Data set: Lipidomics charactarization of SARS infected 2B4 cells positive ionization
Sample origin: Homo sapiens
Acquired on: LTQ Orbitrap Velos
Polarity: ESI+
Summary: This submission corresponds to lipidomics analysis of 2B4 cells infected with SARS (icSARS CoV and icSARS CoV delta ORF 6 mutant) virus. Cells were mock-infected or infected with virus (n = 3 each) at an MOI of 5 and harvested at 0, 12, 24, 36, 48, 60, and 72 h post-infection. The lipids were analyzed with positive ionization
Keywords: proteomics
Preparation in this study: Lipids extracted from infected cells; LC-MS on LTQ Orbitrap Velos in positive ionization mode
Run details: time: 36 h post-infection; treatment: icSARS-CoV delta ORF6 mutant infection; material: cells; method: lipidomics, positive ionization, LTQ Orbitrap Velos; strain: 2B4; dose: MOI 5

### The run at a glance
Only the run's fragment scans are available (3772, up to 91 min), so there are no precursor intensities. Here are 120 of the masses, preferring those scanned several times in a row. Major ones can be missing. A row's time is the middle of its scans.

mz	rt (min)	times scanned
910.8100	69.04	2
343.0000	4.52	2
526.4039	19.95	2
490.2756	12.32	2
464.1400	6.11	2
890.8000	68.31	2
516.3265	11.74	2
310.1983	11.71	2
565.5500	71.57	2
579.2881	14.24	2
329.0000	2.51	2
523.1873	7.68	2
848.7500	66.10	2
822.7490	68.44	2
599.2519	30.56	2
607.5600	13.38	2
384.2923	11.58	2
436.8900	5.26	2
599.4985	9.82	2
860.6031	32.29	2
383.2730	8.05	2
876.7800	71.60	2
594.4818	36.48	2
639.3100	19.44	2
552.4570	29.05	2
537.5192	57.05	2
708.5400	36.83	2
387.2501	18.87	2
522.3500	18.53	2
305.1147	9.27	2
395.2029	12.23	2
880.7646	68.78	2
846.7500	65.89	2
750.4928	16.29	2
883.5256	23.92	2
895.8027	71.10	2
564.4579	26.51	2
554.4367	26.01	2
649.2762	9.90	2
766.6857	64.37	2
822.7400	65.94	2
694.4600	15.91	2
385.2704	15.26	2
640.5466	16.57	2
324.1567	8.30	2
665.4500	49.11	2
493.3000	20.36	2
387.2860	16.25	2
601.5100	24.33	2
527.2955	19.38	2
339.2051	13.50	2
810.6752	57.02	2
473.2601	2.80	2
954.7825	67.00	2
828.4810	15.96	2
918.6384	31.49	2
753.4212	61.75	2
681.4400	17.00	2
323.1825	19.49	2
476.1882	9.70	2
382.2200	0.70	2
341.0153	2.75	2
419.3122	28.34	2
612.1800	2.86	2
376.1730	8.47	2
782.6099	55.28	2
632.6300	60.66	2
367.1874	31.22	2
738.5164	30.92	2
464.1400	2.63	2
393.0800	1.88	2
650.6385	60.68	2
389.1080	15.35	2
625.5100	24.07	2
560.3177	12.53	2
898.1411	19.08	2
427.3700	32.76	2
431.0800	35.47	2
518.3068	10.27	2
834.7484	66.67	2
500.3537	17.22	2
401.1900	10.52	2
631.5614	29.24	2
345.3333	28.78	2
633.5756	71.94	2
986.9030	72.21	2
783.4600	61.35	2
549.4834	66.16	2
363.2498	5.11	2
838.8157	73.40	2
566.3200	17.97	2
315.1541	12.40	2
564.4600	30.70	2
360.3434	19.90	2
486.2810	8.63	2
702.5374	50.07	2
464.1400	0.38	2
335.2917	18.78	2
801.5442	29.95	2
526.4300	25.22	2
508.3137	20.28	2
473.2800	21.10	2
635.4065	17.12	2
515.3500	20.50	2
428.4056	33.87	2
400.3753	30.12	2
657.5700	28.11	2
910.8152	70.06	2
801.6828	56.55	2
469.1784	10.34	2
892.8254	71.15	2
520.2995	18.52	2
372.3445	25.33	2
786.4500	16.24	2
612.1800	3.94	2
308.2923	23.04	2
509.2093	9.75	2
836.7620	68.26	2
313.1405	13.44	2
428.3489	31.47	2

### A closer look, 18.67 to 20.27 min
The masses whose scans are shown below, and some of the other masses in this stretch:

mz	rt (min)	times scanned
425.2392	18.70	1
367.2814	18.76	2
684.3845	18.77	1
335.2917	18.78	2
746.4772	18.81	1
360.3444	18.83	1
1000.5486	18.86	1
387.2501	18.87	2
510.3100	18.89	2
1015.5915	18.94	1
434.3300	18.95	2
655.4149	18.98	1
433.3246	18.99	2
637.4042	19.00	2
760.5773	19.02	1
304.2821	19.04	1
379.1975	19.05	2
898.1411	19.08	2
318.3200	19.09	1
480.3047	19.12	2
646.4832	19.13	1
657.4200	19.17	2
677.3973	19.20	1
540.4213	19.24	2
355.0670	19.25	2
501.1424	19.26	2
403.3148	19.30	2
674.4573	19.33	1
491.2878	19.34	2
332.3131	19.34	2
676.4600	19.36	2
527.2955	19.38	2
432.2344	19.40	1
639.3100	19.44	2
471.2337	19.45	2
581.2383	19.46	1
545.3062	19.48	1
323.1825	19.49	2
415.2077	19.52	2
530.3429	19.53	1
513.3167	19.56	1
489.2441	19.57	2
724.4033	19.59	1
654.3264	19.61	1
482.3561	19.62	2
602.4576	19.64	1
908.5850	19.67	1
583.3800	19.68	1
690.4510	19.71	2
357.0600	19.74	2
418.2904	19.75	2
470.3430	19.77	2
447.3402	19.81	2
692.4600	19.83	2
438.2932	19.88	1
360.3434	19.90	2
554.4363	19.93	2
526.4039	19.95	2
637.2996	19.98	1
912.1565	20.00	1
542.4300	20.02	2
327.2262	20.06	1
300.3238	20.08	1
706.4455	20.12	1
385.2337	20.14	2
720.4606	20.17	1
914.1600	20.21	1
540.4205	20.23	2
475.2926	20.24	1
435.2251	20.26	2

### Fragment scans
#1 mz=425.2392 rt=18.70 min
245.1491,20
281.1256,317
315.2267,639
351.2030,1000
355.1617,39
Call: Formula candidates: C21H39NaO5P+, score 0.18.

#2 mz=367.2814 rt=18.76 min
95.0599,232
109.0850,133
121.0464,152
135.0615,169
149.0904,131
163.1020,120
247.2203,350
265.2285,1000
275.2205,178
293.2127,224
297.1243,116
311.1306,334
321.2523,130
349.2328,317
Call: Best ion formula, uncertain: C22H39O4+. A better scan would help confirm this. Much of the strong signal is not assigned to this ion.

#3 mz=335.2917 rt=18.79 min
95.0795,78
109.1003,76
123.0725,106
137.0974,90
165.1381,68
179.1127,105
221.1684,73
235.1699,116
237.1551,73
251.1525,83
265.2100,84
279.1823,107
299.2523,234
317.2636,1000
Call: The ion is C22H39O2+. A better scan would help confirm this. Much of the strong signal is not assigned to this ion.

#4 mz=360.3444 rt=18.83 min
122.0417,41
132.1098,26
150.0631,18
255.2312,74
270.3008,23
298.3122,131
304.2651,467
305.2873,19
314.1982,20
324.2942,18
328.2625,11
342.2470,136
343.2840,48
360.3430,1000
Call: Best ion formula, uncertain: C21H46NO3+.

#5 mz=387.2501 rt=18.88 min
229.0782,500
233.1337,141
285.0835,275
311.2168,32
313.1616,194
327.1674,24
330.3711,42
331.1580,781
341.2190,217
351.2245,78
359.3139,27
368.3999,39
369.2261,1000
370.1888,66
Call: Best ion formula, uncertain: C24H35O4+. A better scan would help confirm this. Much of the strong signal is not assigned to this ion.

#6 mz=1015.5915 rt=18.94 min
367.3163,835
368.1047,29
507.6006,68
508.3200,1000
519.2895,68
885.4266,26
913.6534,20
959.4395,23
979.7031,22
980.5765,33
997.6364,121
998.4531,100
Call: Tentatively the lipid PE 19:1 (C24H46NO8P, [2M+H]+). This ion alone may not settle the call. (p = 0.51)

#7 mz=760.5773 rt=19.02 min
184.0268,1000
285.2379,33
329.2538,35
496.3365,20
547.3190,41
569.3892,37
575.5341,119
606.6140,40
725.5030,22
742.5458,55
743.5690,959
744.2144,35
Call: Best ion formula, uncertain: C42H83NO8P+. (p = 0.65).
Fragment ions:
m/z 575.5341 C38H71O3+
m/z 184.0268 C8H9O3P+•

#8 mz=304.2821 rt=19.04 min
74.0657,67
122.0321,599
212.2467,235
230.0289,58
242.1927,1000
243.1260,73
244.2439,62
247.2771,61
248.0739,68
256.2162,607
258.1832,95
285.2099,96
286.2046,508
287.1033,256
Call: Best ion formula, uncertain: C17H38NO3+. A better scan would help confirm this. Much of the strong signal is not assigned to this ion.

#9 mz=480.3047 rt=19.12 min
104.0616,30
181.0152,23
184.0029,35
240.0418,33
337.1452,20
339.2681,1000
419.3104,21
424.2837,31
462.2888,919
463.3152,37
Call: The ion is C23H47NO7P+. A better scan would help confirm this.

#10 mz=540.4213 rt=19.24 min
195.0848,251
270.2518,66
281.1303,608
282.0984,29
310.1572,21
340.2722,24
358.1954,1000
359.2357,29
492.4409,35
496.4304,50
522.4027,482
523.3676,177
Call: Best ion formula, uncertain: C31H58NO6+. A better scan would help confirm this.

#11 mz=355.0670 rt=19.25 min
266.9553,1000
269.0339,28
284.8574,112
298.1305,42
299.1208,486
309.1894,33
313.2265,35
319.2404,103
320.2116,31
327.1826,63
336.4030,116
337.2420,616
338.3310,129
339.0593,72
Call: Likely siloxane background ion. A better scan would help confirm this. (p = 0.93)

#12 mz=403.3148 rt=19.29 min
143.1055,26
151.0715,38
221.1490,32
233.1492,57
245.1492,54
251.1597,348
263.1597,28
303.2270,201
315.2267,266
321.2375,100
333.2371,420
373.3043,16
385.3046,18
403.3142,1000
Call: Formula candidates: C24H44NaO3+, score 0.12. By mass alone: 143.1055 C8H15O2+.

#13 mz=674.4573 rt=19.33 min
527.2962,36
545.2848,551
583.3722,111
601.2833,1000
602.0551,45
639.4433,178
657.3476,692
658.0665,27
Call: Best ion formula, uncertain: C39H64NO8+. A better scan would help confirm this. Much of the strong signal is not assigned to this ion.

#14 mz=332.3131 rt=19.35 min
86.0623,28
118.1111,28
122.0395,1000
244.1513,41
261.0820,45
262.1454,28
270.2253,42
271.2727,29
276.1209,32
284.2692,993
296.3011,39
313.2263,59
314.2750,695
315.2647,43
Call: Best ion formula, uncertain: C19H42NO3+. A better scan would help confirm this.

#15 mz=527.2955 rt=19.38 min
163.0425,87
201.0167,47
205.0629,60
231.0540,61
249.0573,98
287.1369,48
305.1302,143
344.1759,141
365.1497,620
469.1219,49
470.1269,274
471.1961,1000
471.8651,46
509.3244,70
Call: Best ion formula, uncertain: C31H43O7+. A better scan would help confirm this. Much of the strong signal is not assigned to this ion.

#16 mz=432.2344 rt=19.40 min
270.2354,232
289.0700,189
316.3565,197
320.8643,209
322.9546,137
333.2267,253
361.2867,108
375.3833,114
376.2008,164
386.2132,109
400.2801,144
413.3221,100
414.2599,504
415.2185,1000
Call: Best ion formula, uncertain: C24H34NO6+. A better scan would help confirm this. Much of the strong signal is not assigned to this ion.

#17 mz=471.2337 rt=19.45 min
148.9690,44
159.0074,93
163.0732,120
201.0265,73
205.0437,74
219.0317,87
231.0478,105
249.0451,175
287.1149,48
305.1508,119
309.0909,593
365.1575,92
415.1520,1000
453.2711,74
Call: The ion is C27H35O7+. A better scan would help confirm this. Much of the strong signal is not assigned to this ion.

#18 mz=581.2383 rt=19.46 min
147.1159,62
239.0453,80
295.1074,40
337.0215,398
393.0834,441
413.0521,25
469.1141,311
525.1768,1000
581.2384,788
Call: Formula candidates: C30H37N4O6S+, score 0.10. Losses from the precursor: C4H8 to 525.1768. By mass alone: 147.1159 C11H15+.

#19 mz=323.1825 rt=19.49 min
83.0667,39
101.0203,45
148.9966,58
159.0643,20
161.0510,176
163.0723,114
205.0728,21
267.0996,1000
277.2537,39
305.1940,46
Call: Best ion formula, uncertain: C18H27O5+. A better scan would help confirm this. Much of the strong signal is not assigned to this ion.

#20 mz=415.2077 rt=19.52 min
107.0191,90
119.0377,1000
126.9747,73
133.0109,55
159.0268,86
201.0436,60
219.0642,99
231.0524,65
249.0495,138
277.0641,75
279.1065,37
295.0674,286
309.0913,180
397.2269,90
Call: The ion is C24H31O6+. A better scan would help confirm this. Much of the strong signal is not assigned to this ion.

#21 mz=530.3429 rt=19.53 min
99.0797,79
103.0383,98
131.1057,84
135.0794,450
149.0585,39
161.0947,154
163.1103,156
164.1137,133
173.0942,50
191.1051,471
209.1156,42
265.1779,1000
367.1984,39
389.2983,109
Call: By mass alone: 163.1103 C11H15O+, 135.0794 C9H11O+, 131.1057 C7H15O2+, 103.0383 C4H7O3+, 99.0797 C6H11O+.

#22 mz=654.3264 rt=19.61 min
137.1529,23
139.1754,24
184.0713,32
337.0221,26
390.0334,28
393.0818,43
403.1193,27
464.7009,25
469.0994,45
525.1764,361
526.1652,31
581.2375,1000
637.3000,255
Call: Best ion formula, uncertain: C33H54NO8P2+. (p = 0.58).
Fragment ions:
m/z 637.3000 C33H51O8P2+ loss of NH3
m/z 581.2375 C29H43O8P2+ loss of C4H11N
m/z 525.1764 C25H35O8P2+
Possible structures for C33H50O8P2 [M+NH4]+ (probability):
0.33 CC(C)(C)c1ccc(OP2(=O)OCC3(CO2)COP(=O)(Oc2ccc(C(C)(C)C)cc2C(C)(C)C)OC3)c(C(C)(C)C)c1
0.67 none of these

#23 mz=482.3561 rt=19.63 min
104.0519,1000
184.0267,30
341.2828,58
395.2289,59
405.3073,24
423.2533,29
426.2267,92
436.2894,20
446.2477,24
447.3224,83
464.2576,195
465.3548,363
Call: The ion is C24H53NO6P+. A better scan would help confirm this. Much of the strong signal is not assigned to this ion.

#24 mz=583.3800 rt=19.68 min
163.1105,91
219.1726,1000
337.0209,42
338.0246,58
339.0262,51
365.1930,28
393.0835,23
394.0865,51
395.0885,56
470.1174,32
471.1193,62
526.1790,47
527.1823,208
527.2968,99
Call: Formula candidates: C32H55O9+, score 0.10. By mass alone: 163.1105 C11H15O+.

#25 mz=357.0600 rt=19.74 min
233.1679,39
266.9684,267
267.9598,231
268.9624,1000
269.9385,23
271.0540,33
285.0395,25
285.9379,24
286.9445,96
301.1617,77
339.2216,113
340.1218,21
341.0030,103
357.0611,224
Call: Likely inorganic or metal-containing ion. A better scan would help confirm this. (p = 0.74)

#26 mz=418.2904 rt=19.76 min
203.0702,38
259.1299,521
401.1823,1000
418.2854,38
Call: Best ion formula, uncertain: C25H40NO4+. A better scan would help confirm this. Much of the strong signal is not assigned to this ion.

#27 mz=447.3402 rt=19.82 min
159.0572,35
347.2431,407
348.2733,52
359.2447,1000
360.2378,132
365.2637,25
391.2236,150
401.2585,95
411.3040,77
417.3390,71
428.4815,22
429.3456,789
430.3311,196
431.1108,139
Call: Best ion formula, uncertain: C26H48NaO4+. A better scan would help confirm this. Much of the strong signal is not assigned to this ion.

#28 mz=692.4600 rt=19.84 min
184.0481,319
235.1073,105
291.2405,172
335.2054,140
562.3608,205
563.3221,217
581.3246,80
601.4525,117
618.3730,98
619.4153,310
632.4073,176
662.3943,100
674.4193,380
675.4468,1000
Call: Best ion formula, uncertain: C41H62N3O6+. A better scan would help confirm this.

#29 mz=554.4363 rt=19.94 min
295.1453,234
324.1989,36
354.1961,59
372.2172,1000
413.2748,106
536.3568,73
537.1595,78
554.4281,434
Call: The ion is C32H60NO6+. A better scan would help confirm this. Much of the strong signal is not assigned to this ion.

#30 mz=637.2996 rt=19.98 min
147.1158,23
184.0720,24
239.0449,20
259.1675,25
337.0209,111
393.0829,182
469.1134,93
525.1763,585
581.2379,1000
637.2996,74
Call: [M+H]+ of C33H50O8P2; best candidate, uncertain: CC(C)(C)c1ccc(OP2(=O)OCC3(CO2)COP(=O)(Oc2ccc(C(C)(C)C)cc2C(C)(C)C)OC3)c(C(C)(C)C)c1. A better scan would help confirm this. (p = 0.60).
Fragment ions:
m/z 637.2996 C33H51O8P2+ (precursor)
m/z 581.2379 C29H43O8P2+ loss of C4H8
m/z 525.1763 C25H35O8P2+
m/z 469.1134 C21H27O8P2+
m/z 393.0829 C15H23O8P2+
m/z 337.0209 C11H15O8P2+
Possible structures for C33H50O8P2 [M+H]+ (probability):
0.60 CC(C)(C)c1ccc(OP2(=O)OCC3(CO2)COP(=O)(Oc2ccc(C(C)(C)C)cc2C(C)(C)C)OC3)c(C(C)(C)C)c1
0.40 none of these

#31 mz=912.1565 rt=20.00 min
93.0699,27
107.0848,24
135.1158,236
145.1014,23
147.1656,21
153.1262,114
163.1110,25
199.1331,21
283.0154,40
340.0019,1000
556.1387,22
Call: [M+H]+ of C27H44N7O20P3S; a weak lead is 3-Hydroxy-3-methylglutaryl-CoA, CC(O)(CC(=O)O)CC(=O)SCCNC(=O)CCNC(=O)C(O)C(C)(C)COP(=O)(O)OP(=O)(O)OCC1OC(n2cnc3c(N)ncnc32)C(O)C1OP(=O)(O)O or something close to it. (p = 0.54).
Fragment ions:
m/z 135.1158 C10H15+
Possible structures for C27H44N7O20P3S [M+H]+ (probability):
0.38 3-Hydroxy-3-methylglutaryl-CoA, CC(O)(CC(=O)O)CC(=O)SCCNC(=O)CCNC(=O)C(O)C(C)(C)COP(=O)(O)OP(=O)(O)OCC1OC(n2cnc3c(N)ncnc32)C(O)C1OP(=O)(O)O
0.62 none of these

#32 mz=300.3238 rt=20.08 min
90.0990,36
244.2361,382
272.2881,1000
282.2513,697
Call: The ion is C19H42NO+. A better scan would help confirm this.

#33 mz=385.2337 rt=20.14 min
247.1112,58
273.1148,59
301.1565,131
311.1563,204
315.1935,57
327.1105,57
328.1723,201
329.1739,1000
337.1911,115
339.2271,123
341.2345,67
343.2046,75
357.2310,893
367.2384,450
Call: Best ion formula, uncertain: C24H33O4+. Much of the strong signal is not assigned to this ion.

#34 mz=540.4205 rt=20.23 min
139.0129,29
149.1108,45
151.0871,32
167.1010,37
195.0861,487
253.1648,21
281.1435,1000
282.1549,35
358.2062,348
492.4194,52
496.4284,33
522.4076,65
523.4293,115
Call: Best ion formula, uncertain: C31H58NO6+. A better scan would help confirm this.

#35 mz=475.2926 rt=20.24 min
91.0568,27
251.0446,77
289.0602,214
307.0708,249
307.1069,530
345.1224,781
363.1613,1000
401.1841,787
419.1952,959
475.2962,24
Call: Best ion formula, uncertain: C28H44O4P+. Much of the strong signal is not assigned to this ion.

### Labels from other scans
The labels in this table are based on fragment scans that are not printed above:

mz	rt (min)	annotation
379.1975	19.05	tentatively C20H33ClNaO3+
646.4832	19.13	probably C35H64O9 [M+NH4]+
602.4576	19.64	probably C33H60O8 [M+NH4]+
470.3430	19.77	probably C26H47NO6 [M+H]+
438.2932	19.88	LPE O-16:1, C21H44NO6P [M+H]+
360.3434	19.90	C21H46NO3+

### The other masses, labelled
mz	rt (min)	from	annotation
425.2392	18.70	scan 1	unlabelled
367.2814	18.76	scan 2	tentatively C22H39O4+ (the spectrum may be mixed)
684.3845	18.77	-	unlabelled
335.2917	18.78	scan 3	probably C22H39O2+ (the spectrum may be mixed)
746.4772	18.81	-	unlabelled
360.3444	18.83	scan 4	tentatively C21H46NO3+
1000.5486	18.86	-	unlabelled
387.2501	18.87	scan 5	tentatively C24H35O4+ (the spectrum may be mixed)
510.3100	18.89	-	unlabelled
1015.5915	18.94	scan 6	tentatively PE 19:1, C24H46NO8P [2M+H]+
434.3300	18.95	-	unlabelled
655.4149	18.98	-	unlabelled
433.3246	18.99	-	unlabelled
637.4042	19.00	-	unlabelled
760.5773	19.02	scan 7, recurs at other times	tentatively C42H83NO8P+ (perhaps background, or a peak's tail)
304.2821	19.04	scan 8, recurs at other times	tentatively C17H38NO3+ (the spectrum may be mixed) (perhaps background, or a peak's tail)
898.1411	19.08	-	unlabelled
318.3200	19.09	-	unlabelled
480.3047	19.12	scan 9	probably C23H47NO7P+
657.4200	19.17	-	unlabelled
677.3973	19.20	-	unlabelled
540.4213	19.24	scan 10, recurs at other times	tentatively C31H58NO6+ (perhaps background, or a peak's tail)
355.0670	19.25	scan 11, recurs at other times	probably a siloxane background ion (perhaps background, or a peak's tail)
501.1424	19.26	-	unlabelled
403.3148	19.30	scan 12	unlabelled
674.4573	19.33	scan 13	tentatively C39H64NO8+ (the spectrum may be mixed)
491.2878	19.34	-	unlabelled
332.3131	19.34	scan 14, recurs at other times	tentatively C19H42NO3+ (perhaps background, or a peak's tail)
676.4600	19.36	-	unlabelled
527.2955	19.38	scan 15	tentatively C31H43O7+ (the spectrum may be mixed)
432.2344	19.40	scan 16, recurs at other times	tentatively C24H34NO6+ (the spectrum may be mixed) (perhaps background, or a peak's tail)
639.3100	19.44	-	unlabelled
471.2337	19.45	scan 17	probably C27H35O7+ (the spectrum may be mixed)
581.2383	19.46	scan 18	unlabelled
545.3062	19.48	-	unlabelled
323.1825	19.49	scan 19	tentatively C18H27O5+ (the spectrum may be mixed)
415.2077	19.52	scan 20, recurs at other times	probably C24H31O6+ (the spectrum may be mixed) (perhaps background, or a peak's tail)
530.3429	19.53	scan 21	unlabelled
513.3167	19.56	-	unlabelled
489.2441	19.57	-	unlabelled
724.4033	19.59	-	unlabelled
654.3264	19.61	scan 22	tentatively C33H54NO8P2+
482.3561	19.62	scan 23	probably C24H53NO6P+ (the spectrum may be mixed)
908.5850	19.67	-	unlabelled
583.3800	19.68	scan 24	unlabelled
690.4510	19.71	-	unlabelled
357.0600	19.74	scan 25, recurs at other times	probably an inorganic or metal-containing ion (perhaps background, or a peak's tail)
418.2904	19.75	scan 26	tentatively C25H40NO4+ (the spectrum may be mixed)
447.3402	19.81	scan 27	tentatively C26H48NaO4+ (the spectrum may be mixed)
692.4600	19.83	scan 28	tentatively C41H62N3O6+
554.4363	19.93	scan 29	probably C32H60NO6+ (the spectrum may be mixed)
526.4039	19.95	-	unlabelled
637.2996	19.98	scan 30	tentatively CC(C)(C)c1ccc(OP2(=O)OCC3(CO2)COP(=O)(Oc2ccc(C(C)(C)C)cc2C(C)(C)C)OC3)c(C(C)(C)C)c1, C33H50O8P2 [M+H]+, usually a lab contaminant
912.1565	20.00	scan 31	tentatively 3-Hydroxy-3-methylglutaryl-CoA or an isomer, C27H44N7O20P3S [M+H]+
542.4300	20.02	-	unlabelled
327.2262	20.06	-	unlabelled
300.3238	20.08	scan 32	probably C19H42NO+
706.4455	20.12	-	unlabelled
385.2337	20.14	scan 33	tentatively C24H33O4+ (the spectrum may be mixed)
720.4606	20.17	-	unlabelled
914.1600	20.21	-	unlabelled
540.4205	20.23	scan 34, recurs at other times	tentatively C31H58NO6+ (perhaps background, or a peak's tail)
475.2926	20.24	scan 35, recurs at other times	tentatively C28H44O4P+ (the spectrum may be mixed) (perhaps background, or a peak's tail)
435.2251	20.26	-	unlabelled